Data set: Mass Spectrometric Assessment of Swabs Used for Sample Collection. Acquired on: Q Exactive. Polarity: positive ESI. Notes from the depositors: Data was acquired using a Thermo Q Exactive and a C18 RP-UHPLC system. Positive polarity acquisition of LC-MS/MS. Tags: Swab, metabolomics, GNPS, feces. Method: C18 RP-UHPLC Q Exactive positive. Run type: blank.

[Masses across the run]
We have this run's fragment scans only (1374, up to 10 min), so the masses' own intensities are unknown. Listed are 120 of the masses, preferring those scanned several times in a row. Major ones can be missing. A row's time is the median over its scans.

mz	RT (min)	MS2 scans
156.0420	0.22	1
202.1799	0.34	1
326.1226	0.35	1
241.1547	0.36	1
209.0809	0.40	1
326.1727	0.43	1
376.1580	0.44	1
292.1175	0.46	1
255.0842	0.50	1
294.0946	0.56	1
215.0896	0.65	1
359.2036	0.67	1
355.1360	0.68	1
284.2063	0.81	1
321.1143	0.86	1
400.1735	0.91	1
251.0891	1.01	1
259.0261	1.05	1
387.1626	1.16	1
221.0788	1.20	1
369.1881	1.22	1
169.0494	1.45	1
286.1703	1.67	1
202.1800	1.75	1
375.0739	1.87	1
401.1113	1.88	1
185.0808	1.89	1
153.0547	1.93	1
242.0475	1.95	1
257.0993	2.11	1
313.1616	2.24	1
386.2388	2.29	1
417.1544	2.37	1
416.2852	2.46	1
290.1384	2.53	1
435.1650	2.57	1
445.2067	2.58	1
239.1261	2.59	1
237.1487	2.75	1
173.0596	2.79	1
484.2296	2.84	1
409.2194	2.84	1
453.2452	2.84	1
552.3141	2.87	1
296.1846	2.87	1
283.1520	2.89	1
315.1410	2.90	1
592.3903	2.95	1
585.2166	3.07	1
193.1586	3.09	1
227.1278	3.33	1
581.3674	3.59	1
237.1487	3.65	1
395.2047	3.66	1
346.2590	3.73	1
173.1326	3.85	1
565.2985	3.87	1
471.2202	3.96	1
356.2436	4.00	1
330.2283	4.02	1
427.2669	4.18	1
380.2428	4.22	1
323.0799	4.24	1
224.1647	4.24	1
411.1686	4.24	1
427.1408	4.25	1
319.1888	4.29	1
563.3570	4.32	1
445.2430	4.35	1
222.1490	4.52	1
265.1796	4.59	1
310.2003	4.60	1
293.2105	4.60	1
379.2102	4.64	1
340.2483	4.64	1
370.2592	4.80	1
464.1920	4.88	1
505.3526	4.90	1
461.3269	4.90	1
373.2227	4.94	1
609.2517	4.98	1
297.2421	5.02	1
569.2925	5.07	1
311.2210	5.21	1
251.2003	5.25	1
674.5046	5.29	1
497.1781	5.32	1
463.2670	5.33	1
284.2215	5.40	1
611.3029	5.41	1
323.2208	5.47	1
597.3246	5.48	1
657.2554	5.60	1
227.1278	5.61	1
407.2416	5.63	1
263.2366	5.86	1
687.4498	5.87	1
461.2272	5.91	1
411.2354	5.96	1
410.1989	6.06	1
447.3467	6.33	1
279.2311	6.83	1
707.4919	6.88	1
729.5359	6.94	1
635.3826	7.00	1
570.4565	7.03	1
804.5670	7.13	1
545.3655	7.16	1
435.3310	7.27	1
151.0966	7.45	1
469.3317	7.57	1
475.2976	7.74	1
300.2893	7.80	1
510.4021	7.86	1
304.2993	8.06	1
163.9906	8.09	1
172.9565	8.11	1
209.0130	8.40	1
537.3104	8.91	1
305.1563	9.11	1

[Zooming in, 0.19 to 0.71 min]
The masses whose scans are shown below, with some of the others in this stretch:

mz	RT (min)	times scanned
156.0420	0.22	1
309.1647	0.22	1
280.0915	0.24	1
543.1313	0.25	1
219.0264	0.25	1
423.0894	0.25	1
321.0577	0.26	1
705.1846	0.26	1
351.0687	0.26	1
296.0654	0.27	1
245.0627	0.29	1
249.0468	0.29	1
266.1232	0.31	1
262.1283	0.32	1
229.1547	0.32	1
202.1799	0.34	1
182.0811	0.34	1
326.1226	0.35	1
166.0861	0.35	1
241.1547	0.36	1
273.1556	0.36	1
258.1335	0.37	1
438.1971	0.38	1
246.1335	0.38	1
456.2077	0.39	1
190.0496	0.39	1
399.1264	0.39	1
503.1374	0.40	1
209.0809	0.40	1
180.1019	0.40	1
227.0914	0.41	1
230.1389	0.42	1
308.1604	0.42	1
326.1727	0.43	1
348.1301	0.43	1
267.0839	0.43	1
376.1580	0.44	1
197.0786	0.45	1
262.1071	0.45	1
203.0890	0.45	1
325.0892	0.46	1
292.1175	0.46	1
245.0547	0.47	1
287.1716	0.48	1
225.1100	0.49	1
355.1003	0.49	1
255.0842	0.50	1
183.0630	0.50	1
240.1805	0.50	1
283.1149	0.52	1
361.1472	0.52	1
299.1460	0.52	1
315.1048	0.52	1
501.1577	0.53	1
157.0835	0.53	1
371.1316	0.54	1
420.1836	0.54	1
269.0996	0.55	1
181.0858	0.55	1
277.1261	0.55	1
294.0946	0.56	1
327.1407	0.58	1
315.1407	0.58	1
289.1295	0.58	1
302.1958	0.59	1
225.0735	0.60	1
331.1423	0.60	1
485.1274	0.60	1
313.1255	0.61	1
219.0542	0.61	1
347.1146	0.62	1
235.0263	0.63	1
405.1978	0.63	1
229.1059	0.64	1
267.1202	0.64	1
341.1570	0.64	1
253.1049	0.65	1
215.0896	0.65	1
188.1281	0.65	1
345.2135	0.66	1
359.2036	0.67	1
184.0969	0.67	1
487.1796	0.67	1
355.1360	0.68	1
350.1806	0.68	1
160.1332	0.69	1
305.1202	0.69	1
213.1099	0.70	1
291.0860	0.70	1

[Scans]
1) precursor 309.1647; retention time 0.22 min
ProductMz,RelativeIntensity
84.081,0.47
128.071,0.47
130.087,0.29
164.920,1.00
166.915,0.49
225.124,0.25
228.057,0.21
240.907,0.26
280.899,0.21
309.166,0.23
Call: Ion formula C12H25N2O7+; adduct and structure open. A better scan would help confirm this. Much of the strong signal is not assigned to this ion.

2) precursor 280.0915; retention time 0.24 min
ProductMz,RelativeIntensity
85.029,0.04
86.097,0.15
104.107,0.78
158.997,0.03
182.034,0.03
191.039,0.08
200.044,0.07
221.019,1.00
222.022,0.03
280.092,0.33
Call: C8H20NO6P, seen as [M+Na]+; assigned to Glycero-3-phosphocholine, C[N+](C)(C)CCOP(=O)([O-])OCC(O)CO. Confidence 0.95. Class: Glycerophospholipids.
Peak assignments:
- 280.092 precursor
- 221.019 C5H11NaO6P+
- 104.107 C5H14NO+ choline
- 86.097 C5H12N+
Possible structures for C8H20NO6P [M+Na]+ (probability):
- 95% Glycero-3-phosphocholine, C[N+](C)(C)CCOP(=O)([O-])OCC(O)CO
- 5% not listed

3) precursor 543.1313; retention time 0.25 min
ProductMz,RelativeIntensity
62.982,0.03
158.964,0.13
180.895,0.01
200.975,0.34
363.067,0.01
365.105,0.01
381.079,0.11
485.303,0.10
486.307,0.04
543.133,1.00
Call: Ion formula C21H28NaO15+; adduct and structure open. A better scan would help confirm this.

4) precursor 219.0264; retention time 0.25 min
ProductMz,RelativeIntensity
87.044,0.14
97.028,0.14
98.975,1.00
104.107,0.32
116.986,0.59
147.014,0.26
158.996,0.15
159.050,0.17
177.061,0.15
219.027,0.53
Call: Low-mass fragments fit 97.028 C5H5O2+. Formula: undetermined. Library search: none.

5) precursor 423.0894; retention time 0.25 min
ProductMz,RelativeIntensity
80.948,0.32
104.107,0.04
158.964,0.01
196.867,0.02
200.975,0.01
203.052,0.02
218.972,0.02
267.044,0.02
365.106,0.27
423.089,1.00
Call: Likely inorganic or metal-containing ion. A better scan would help confirm this. Confidence 0.78.

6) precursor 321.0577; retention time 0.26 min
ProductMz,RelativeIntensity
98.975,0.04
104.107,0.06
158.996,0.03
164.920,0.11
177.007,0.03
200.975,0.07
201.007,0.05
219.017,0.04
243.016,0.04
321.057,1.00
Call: Likely metal adduct ion. Confidence 0.51.

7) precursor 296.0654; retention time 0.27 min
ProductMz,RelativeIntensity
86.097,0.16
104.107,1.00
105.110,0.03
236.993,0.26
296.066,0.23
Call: Appears at about the same time as scan 2, and together they fit one molecule, C8H20NO6P, as [M+Na]+ there and [M+K]+ here. Likely Glycero-3-phosphocholine, C[N+](C)(C)CCOP(=O)([O-])OCC(O)CO (C8H20NO6P, [M+K]+). Confidence 0.87. Class: Glycerophospholipids.
Peak assignments:
- 296.066 precursor
- 236.993 C5H11KO6P+
- 104.107 C5H14NO+ choline
- 86.097 C5H12N+
Possible structures for C8H20NO6P [M+K]+ (probability):
- 87% Glycero-3-phosphocholine, C[N+](C)(C)CCOP(=O)([O-])OCC(O)CO
- 13% not listed

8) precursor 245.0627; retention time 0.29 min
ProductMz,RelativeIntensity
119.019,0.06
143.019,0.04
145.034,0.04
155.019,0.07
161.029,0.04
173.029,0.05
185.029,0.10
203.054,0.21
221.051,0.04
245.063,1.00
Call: Mass differences fit C2H2O to 203.054. Formula: undetermined. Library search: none.

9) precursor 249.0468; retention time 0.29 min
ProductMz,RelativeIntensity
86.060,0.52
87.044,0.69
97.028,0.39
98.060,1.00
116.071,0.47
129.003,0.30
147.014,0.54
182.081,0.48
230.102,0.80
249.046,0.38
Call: Low-mass fragments fit 98.060 C5H8NO+, 97.028 C5H5O2+, 87.044 C4H7O2+, 86.060 C4H8NO+. Formula: undetermined. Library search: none.

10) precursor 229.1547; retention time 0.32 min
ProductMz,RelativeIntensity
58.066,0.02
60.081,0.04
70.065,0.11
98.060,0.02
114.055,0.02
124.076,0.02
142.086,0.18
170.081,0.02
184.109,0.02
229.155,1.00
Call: Tentatively Tmap, CC(C(=O)N1CCCC1C(=O)[O-])[N+](C)(C)C (C11H21N2O3, [M]+). Confidence 0.70. Class: Carboxylic acids and derivatives.
Peak assignments:
- 229.155 precursor
- 170.081 C8H12NO3+
- 142.086 C7H12NO2+
- 124.076 C7H10NO+
- 114.055 C5H8NO2+
- 98.060 C5H8NO+
- 70.065 C4H8N+
- 60.081 C3H10N+
- 58.066 C3H8N+
Possible structures for C11H20N2O3 [M]+ (probability):
- 70% Tmap, CC(C(=O)N1CCCC1C(=O)[O-])[N+](C)(C)C
- 30% not listed

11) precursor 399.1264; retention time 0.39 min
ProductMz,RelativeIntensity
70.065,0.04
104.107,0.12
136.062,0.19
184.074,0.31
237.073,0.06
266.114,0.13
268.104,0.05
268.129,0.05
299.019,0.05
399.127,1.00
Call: Mass differences fit C6H10O5 to 237.073. Low-mass fragments fit 136.062 C5H6N5+, 104.107 C5H14NO+, 70.065 C4H8N+. Ranked ion formulas (unconfirmed): C14H19N6O8+, score 0.15. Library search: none.

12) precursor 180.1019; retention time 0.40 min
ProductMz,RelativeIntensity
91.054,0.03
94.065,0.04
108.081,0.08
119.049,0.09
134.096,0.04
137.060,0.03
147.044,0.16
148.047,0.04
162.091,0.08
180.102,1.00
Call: Ion formula C10H14NO2+; adduct and structure open. Confidence 0.99.
Peak assignments:
- 180.102 precursor
- 162.091 C10H12NO+
- 137.060 C8H9O2+
- 134.096 C9H12N+
- 119.049 C8H7O+
- 108.081 C7H10N+
- 94.065 C6H8N+
- 91.054 C7H7+
Possible structures for C10H13NO2 [M+H]+ (probability):
- 9% CC(O)=C1CC(=O)C2=C1CCCN2
- 5% Maltoxazine, O=C1CCC2=C1N1CCCC1OC2
- 86% not listed

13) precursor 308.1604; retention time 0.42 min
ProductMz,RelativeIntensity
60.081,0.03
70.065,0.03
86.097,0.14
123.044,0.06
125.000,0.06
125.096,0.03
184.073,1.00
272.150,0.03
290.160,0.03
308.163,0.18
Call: Ion formula probably C13H27NO5P+. Another ion of the same compound would help confirm this. Confidence 0.57.
Peak assignments:
- 308.163 precursor
- 184.073 C5H15NO4P+
- 125.000 C2H6O4P+
- 123.044 C7H7O2+
- 86.097 C5H12N+

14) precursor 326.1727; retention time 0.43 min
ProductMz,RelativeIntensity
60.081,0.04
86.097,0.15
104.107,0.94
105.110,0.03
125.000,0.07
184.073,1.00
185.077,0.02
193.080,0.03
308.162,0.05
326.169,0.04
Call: Likely formula C13H28NO6P ([M+H]+, ion C13H29NO6P+). Confidence 0.76.
Peak assignments:
- 326.169 precursor
- 308.162 C13H27NO5P+
- 184.073 C5H15NO4P+
- 125.000 C2H6O4P+
- 104.107 C5H14NO+
- 86.097 C5H12N+
- 60.081 C3H10N+

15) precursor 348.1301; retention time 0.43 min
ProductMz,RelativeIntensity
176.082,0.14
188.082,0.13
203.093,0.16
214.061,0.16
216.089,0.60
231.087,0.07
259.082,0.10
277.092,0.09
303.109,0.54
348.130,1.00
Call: Likely Kinetin Riboside, OCC1OC(n2cnc3c(NCc4ccco4)ncnc32)C(O)C1O or a close isomer (C15H17N5O5, [M+H]+). Confidence 0.89.
Peak assignments:
- 348.130 precursor
- 303.109 C14H15N4O4+
- 277.092 C12H13N4O4+
- 259.082 C12H11N4O3+
- 231.087 C11H11N4O2+
- 216.089 C10H10N5O+
- 214.061 C11H8N3O2+
- 203.093 C10H11N4O+
- 188.082 C10H10N3O+
- 176.082 C9H10N3O+
Possible structures for C15H17N5O5 [M+H]+ (probability):
- 47% Kinetin Riboside, OCC1OC(n2cnc3c(NCc4ccco4)ncnc32)C(O)C1O
- 6% CC#Cc1nc(N)c2c(C(N)=O)cn(C3OC(CO)C(O)C3O)c2n1
- 47% not listed

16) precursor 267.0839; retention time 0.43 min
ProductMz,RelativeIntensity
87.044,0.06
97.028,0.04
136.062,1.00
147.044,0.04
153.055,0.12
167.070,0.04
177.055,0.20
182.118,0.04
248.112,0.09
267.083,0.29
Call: Ion formula C11H16NaO6+; adduct and structure open. Another ion of the same compound would help confirm this. Much of the strong signal is not assigned to this ion.

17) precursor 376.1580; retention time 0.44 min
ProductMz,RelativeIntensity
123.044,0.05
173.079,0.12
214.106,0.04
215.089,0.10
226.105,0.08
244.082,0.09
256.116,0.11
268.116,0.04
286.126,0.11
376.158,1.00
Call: Mass differences fit C6H10O5 to 214.106, C8H13NO5 to 173.079. Low-mass fragments fit 123.044 C7H7O2+. Ranked ion formulas (unconfirmed): C14H27NNaO9+, score 0.19. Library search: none.

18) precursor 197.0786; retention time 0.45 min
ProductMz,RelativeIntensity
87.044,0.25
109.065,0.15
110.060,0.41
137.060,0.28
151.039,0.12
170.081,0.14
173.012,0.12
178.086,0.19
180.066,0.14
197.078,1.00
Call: Ion formula C8H14NaO4+; adduct and structure open. Another ion of the same compound would help confirm this.

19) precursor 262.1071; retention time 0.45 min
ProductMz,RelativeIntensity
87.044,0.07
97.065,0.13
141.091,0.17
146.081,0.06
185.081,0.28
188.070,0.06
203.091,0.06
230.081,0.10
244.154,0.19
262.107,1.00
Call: Ion formula probably C14H16NO4+. Confidence 0.65.
Peak assignments:
- 262.107 precursor
- 230.081 C13H12NO3+
- 188.070 C11H10NO2+
- 185.081 C9H13O4+
- 146.081 C6H12NO3+
- 141.091 C8H13O2+
- 97.065 C6H9O+
- 87.044 C4H7O2+

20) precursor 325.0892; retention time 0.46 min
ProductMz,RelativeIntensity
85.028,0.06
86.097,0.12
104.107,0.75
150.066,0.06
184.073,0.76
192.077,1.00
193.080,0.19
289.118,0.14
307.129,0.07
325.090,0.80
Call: Low-mass fragments fit 104.107 C5H14NO+, 86.097 C5H12N+, 85.028 C4H5O2+. Formula: undetermined. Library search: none.

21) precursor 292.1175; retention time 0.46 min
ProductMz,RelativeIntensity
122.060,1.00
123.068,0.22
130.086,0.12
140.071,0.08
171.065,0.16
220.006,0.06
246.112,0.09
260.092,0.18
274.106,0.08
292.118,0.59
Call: Ion formula C15H18NO5+; adduct and structure open. A better scan would help confirm this. Confidence 0.96.
Peak assignments:
- 292.118 precursor
- 260.092 C14H14NO4+
- 246.112 C14H16NO3+
- 171.065 C8H11O4+
- 140.071 C7H10NO2+
- 130.086 C6H12NO2+
- 123.068 C7H9NO+•
- 122.060 C7H8NO+

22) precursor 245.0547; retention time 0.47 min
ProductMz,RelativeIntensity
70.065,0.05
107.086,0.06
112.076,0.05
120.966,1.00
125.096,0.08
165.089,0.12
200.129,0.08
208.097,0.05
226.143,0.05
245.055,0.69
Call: Mass differences fit HPO3 to 165.089. Formula: undetermined. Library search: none.

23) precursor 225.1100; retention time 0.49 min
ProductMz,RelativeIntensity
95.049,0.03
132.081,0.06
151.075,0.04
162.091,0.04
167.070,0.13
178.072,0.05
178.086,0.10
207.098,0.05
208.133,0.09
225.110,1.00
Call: Low-mass fragments fit 132.081 C9H10N+. Formula: undetermined. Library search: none.

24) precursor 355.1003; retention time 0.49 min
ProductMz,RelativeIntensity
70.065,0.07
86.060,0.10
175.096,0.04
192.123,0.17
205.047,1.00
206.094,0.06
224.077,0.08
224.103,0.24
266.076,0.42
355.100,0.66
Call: Likely formula C14H20O9 ([M+Na]+, ion C14H20NaO9+). Confidence 0.89. Class: Organooxygen compounds. A better scan would help confirm this.
Peak assignments:
- 355.100 precursor
- 266.076 C11H15NaO6+•
- 224.103 C12H16O4+•
- 205.047 C9H10NaO4+
- 175.096 C8H15O4+
Possible structures for C14H20O9 [M+Na]+ (probability):
- 9% Koaburaside, COc1cc(OC2OC(CO)C(O)C(O)C2O)cc(OC)c1O
- 5% Leonuriside A, COc1cc(O)cc(OC)c1OC1OC(CO)C(O)C(O)C1O
- 86% not listed

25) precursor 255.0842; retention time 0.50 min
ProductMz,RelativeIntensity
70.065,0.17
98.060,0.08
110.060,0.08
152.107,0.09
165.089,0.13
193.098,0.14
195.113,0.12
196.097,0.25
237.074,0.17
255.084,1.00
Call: Mass differences fit H2O to 237.074. Low-mass fragments fit 110.060 C6H8NO+, 98.060 C5H8NO+, 70.065 C4H8N+. Formula: undetermined. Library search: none.

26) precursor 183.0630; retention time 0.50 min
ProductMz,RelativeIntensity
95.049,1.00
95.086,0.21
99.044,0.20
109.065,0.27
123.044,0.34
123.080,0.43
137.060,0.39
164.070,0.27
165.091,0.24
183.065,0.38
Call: Ion formula probably C7H12NaO4+. Another ion of the same compound would help confirm this.

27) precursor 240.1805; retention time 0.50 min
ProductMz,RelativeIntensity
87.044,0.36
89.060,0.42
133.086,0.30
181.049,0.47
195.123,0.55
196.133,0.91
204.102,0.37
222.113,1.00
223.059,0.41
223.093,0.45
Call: Ion formula C10H26NO5+; adduct and structure open. A better scan would help confirm this.

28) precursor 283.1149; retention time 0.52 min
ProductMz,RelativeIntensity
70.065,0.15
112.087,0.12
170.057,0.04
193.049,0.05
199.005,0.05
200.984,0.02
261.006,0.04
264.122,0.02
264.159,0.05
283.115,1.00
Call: Low-mass fragments fit 112.087 C5H10N3+, 70.065 C4H8N+. Ranked ion formulas (unconfirmed): C10H15N6O4+, score 0.11. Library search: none.

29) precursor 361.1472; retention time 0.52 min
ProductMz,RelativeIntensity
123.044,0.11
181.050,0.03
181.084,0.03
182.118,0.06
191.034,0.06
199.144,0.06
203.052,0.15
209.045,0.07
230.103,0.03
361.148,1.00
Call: Mass differences fit C6H12O6 to 181.084. Low-mass fragments fit 123.044 C7H7O2+. Formula: undetermined. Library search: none.

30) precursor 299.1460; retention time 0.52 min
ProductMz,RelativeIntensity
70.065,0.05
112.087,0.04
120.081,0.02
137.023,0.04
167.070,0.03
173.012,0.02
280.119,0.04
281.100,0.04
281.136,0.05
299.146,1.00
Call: Mass differences fit H2O to 281.136. Low-mass fragments fit 120.081 C8H10N+, 112.087 C5H10N3+, 70.065 C4H8N+. Formula: undetermined. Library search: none.

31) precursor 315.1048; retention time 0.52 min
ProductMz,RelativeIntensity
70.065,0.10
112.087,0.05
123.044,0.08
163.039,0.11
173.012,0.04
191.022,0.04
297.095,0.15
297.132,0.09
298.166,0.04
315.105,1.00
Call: Mass differences fit H2O to 297.095. Low-mass fragments fit 123.044 C7H7O2+, 112.087 C5H10N3+, 70.065 C4H8N+. Ranked ion formulas (unconfirmed): C10H15N6O6+, score 0.11. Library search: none.

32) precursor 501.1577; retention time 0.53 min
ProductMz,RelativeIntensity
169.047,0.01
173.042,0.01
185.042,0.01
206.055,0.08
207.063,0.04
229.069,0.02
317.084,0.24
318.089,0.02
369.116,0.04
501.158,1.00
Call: [M+Na]+ of C20H30O13; a weak lead is COc1cc(OC)c(OC2OC(COC3OCC(O)(CO)C3O)C(O)C(O)C2O)c(OC)c1 or something close to it. Confidence 0.50. Class: Organooxygen compounds.
Peak assignments:
- 501.158 precursor
- 369.116 C15H22NaO9+
- 317.084 C11H18NaO9+
- 229.069 C8H14NaO6+
- 207.063 C9H12NaO4+
- 206.055 C9H11NaO4+•
- 185.042 C6H10NaO5+
- 173.042 C5H10NaO5+
- 169.047 C6H10NaO4+

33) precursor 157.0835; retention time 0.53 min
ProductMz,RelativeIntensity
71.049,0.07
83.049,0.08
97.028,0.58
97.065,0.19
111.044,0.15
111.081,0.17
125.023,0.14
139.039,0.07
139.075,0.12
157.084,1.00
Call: Ion formula probably C6H14NaO3+. A better scan would help confirm this.

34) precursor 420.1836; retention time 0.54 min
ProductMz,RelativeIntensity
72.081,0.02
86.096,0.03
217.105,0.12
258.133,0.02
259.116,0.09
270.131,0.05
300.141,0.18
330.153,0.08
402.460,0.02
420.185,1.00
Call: Mass differences fit C8H13NO5 to 217.105. Ranked ion formulas (unconfirmed): C16H31NNaO10+, score 0.50; C22H30NO5S+, score 0.49. The first would be C16H31NO10 as [M+Na]+. Under C16H31NNaO10+: peaks explained: 330.153 C13H25NNaO7+, 270.131 C11H21NNaO5+, 259.116 C10H20NaO6+, 258.133 C12H20NO5+, 217.105 C8H18NaO5+, 86.096 C5H12N+, 72.081 C4H10N+. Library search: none.

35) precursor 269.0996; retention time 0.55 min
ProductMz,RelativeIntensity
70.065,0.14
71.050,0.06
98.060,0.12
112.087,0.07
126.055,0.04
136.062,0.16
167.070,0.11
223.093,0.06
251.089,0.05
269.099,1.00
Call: Mass differences fit H2O to 251.089, CH2O2 to 223.093. Low-mass fragments fit 136.062 C5H6N5+, 126.055 C6H8NO2+, 112.087 C5H10N3+, 98.060 C5H8NO+, 71.050 C4H7O+, 70.065 C4H8N+. Ranked ion formulas (unconfirmed): C9H13N6O4+, score 0.11. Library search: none.

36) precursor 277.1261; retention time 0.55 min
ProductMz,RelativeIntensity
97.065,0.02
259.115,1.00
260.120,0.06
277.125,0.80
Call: Likely formula C10H22O7 ([M+Na]+, ion C10H22NaO7+). Confidence 0.85.
Peak assignments:
- 277.125 precursor
- 259.115 C10H20NaO6+

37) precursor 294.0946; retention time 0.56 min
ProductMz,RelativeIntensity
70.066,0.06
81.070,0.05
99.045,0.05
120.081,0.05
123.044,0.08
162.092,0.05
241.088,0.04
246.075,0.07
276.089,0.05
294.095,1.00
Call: Ion formula probably C12H17NNaO6+. Another ion of the same compound would help confirm this. Confidence 0.85.
Peak assignments:
- 294.095 precursor
- 246.075 C11H13NNaO4+
- 162.092 C10H12NO+
- 123.044 C7H7O2+
- 120.081 C8H10N+
- 99.045 C5H7O2+
- 81.070 C6H9+
- 70.066 C4H8N+

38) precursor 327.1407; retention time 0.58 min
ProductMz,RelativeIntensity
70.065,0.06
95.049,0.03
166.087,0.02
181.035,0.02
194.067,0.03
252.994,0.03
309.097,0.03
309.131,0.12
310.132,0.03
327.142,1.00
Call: Mass differences fit H2O to 309.131. Low-mass fragments fit 95.049 C6H7O+, 70.065 C4H8N+. Formula: undetermined. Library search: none.

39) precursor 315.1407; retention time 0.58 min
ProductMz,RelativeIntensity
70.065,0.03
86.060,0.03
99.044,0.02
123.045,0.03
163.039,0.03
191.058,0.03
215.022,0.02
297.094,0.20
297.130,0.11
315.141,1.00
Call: Mass differences fit H2O to 297.130. Low-mass fragments fit 123.045 C7H7O2+, 99.044 C5H7O2+, 86.060 C4H8NO+, 70.065 C4H8N+. Formula: undetermined. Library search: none.

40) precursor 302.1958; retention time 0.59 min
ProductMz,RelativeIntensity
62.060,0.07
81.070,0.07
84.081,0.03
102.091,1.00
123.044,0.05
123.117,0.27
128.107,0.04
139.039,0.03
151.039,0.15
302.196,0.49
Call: Tentatively CC1(C)CC(OC(=O)CCC(=O)O)CC(C)(C)N1CCO (C15H27NO5, [M+H]+). Confidence 0.63.
Peak assignments:
- 302.196 precursor
- 151.039 C8H7O3+
- 123.117 C9H15+
- 123.044 C7H7O2+
- 102.091 C5H12NO+
- 81.070 C6H9+
- 62.060 C2H8NO+
Possible structures for C15H27NO5 [M+H]+ (probability):
- 63% CC1(C)CC(OC(=O)CCC(=O)O)CC(C)(C)N1CCO
- 5% CC1(C)CC(O)CC(C)(C)N1CCOC(=O)CCC(=O)O
- 4% CCON1C(C)(C)CC(OC(=O)CCC(=O)O)CC1(C)C
- 3% CC(O)N1C(C)(C)CC(OC(=O)CCC(=O)O)CC1(C)C
- 25% not listed

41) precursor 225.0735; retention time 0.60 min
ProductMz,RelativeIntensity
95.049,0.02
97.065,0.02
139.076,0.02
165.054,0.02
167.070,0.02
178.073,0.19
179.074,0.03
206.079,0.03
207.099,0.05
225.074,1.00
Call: Ion formula C9H14NaO5+; adduct and structure open. Another ion of the same compound would help confirm this.

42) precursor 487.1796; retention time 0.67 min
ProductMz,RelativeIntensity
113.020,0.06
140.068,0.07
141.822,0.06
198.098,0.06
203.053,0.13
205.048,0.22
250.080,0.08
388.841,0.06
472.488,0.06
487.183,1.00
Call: Formula: undetermined. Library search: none.

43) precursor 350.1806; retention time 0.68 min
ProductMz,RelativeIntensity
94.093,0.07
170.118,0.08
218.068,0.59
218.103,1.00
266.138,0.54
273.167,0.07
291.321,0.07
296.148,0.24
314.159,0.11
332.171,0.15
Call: Mass differences fit H2O to 332.171, 2 H2O to 314.159, 3 H2O to 296.148. Low-mass fragments fit 170.118 C9H16NO2+. Formula: undetermined. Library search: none.

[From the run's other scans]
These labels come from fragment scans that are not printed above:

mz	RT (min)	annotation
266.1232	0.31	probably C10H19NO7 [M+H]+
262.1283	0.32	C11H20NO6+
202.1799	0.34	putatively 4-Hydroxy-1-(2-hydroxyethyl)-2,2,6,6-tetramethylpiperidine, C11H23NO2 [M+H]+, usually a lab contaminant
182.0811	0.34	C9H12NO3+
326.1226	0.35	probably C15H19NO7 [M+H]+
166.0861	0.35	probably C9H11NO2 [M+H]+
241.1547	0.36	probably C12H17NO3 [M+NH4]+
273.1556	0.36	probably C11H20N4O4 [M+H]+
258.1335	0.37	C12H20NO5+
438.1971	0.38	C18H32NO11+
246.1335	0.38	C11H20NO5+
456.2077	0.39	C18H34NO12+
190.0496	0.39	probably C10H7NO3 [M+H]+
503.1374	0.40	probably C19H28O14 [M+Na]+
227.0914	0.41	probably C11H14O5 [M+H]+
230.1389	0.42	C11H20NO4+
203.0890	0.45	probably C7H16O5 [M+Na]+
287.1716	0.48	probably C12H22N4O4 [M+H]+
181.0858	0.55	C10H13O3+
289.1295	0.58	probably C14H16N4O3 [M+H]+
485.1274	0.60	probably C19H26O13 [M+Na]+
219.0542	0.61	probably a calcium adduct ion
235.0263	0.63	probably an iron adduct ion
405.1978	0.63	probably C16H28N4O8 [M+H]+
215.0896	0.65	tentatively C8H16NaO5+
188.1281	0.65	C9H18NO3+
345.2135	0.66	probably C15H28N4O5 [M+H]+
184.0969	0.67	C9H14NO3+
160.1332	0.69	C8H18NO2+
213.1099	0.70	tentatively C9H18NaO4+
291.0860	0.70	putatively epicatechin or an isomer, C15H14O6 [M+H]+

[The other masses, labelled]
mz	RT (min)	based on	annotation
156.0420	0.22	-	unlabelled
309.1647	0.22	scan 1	probably C12H25N2O7+ (the spectrum may be mixed)
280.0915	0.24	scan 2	Glycero-3-phosphocholine, C8H20NO6P [M+Na]+
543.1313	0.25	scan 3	probably C21H28NaO15+
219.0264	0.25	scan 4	unlabelled
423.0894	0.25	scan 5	probably an inorganic or metal-containing ion
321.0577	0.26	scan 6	probably a metal adduct ion
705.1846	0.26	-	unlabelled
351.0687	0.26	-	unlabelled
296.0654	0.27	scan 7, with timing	probably [M+K]+ of the molecule that gives 280.0915 (Glycero-3-phosphocholine)
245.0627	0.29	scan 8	unlabelled
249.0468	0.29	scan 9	unlabelled
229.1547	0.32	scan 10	tentatively Tmap, C11H21N2O3 [M]+
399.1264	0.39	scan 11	unlabelled
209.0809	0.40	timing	probably [M+H-H2O]+ of the molecule that gives 227.0914 (C11H14O5)
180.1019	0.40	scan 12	C10H14NO2+
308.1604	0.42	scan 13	tentatively C13H27NO5P+
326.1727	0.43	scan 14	probably C13H28NO6P [M+H]+
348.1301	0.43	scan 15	likely Kinetin Riboside or an isomer, C15H17N5O5 [M+H]+
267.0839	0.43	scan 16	probably C11H16NaO6+ (the spectrum may be mixed)
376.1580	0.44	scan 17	unlabelled
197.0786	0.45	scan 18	probably C8H14NaO4+
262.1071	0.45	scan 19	tentatively C14H16NO4+
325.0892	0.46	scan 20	unlabelled
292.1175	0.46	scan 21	probably C15H18NO5+
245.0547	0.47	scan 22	unlabelled
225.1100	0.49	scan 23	unlabelled
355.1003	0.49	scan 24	probably C14H20O9 [M+Na]+
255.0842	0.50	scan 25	unlabelled
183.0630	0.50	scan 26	tentatively C7H12NaO4+
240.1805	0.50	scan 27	probably C10H26NO5+
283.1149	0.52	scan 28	unlabelled
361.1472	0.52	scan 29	unlabelled
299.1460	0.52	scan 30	unlabelled
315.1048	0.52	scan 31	unlabelled
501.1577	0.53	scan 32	tentatively COc1cc(OC)c(OC2OC(COC3OCC(O)(CO)C3O)C(O)C(O)C2O)c(OC)c1 or an isomer, C20H30O13 [M+Na]+
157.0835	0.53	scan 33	tentatively C6H14NaO3+
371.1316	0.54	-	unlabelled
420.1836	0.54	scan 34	unlabelled
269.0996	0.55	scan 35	unlabelled
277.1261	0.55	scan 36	probably C10H22O7 [M+Na]+
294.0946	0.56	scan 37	tentatively C12H17NNaO6+
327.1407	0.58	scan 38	unlabelled
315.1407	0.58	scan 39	unlabelled
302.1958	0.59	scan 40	tentatively CC1(C)CC(OC(=O)CCC(=O)O)CC(C)(C)N1CCO, C15H27NO5 [M+H]+, usually a lab contaminant
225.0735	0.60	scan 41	probably C9H14NaO5+
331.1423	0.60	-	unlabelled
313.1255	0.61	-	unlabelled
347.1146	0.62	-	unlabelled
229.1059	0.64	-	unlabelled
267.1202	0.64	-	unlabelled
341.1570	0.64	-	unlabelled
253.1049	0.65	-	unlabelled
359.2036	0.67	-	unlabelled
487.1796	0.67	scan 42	unlabelled
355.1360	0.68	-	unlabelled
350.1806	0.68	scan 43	unlabelled
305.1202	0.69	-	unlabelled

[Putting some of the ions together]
- At 0.24 min, 2 masses probably come from one molecule, Glycero-3-phosphocholine (C8H20NO6P): 280.0915 [M+Na]+ and 296.0654 [M+K]+.
- At 0.41 min, 2 masses probably come from one molecule, C11H14O5: 227.0914 [M+H]+ and 209.0809 [M+H-H2O]+.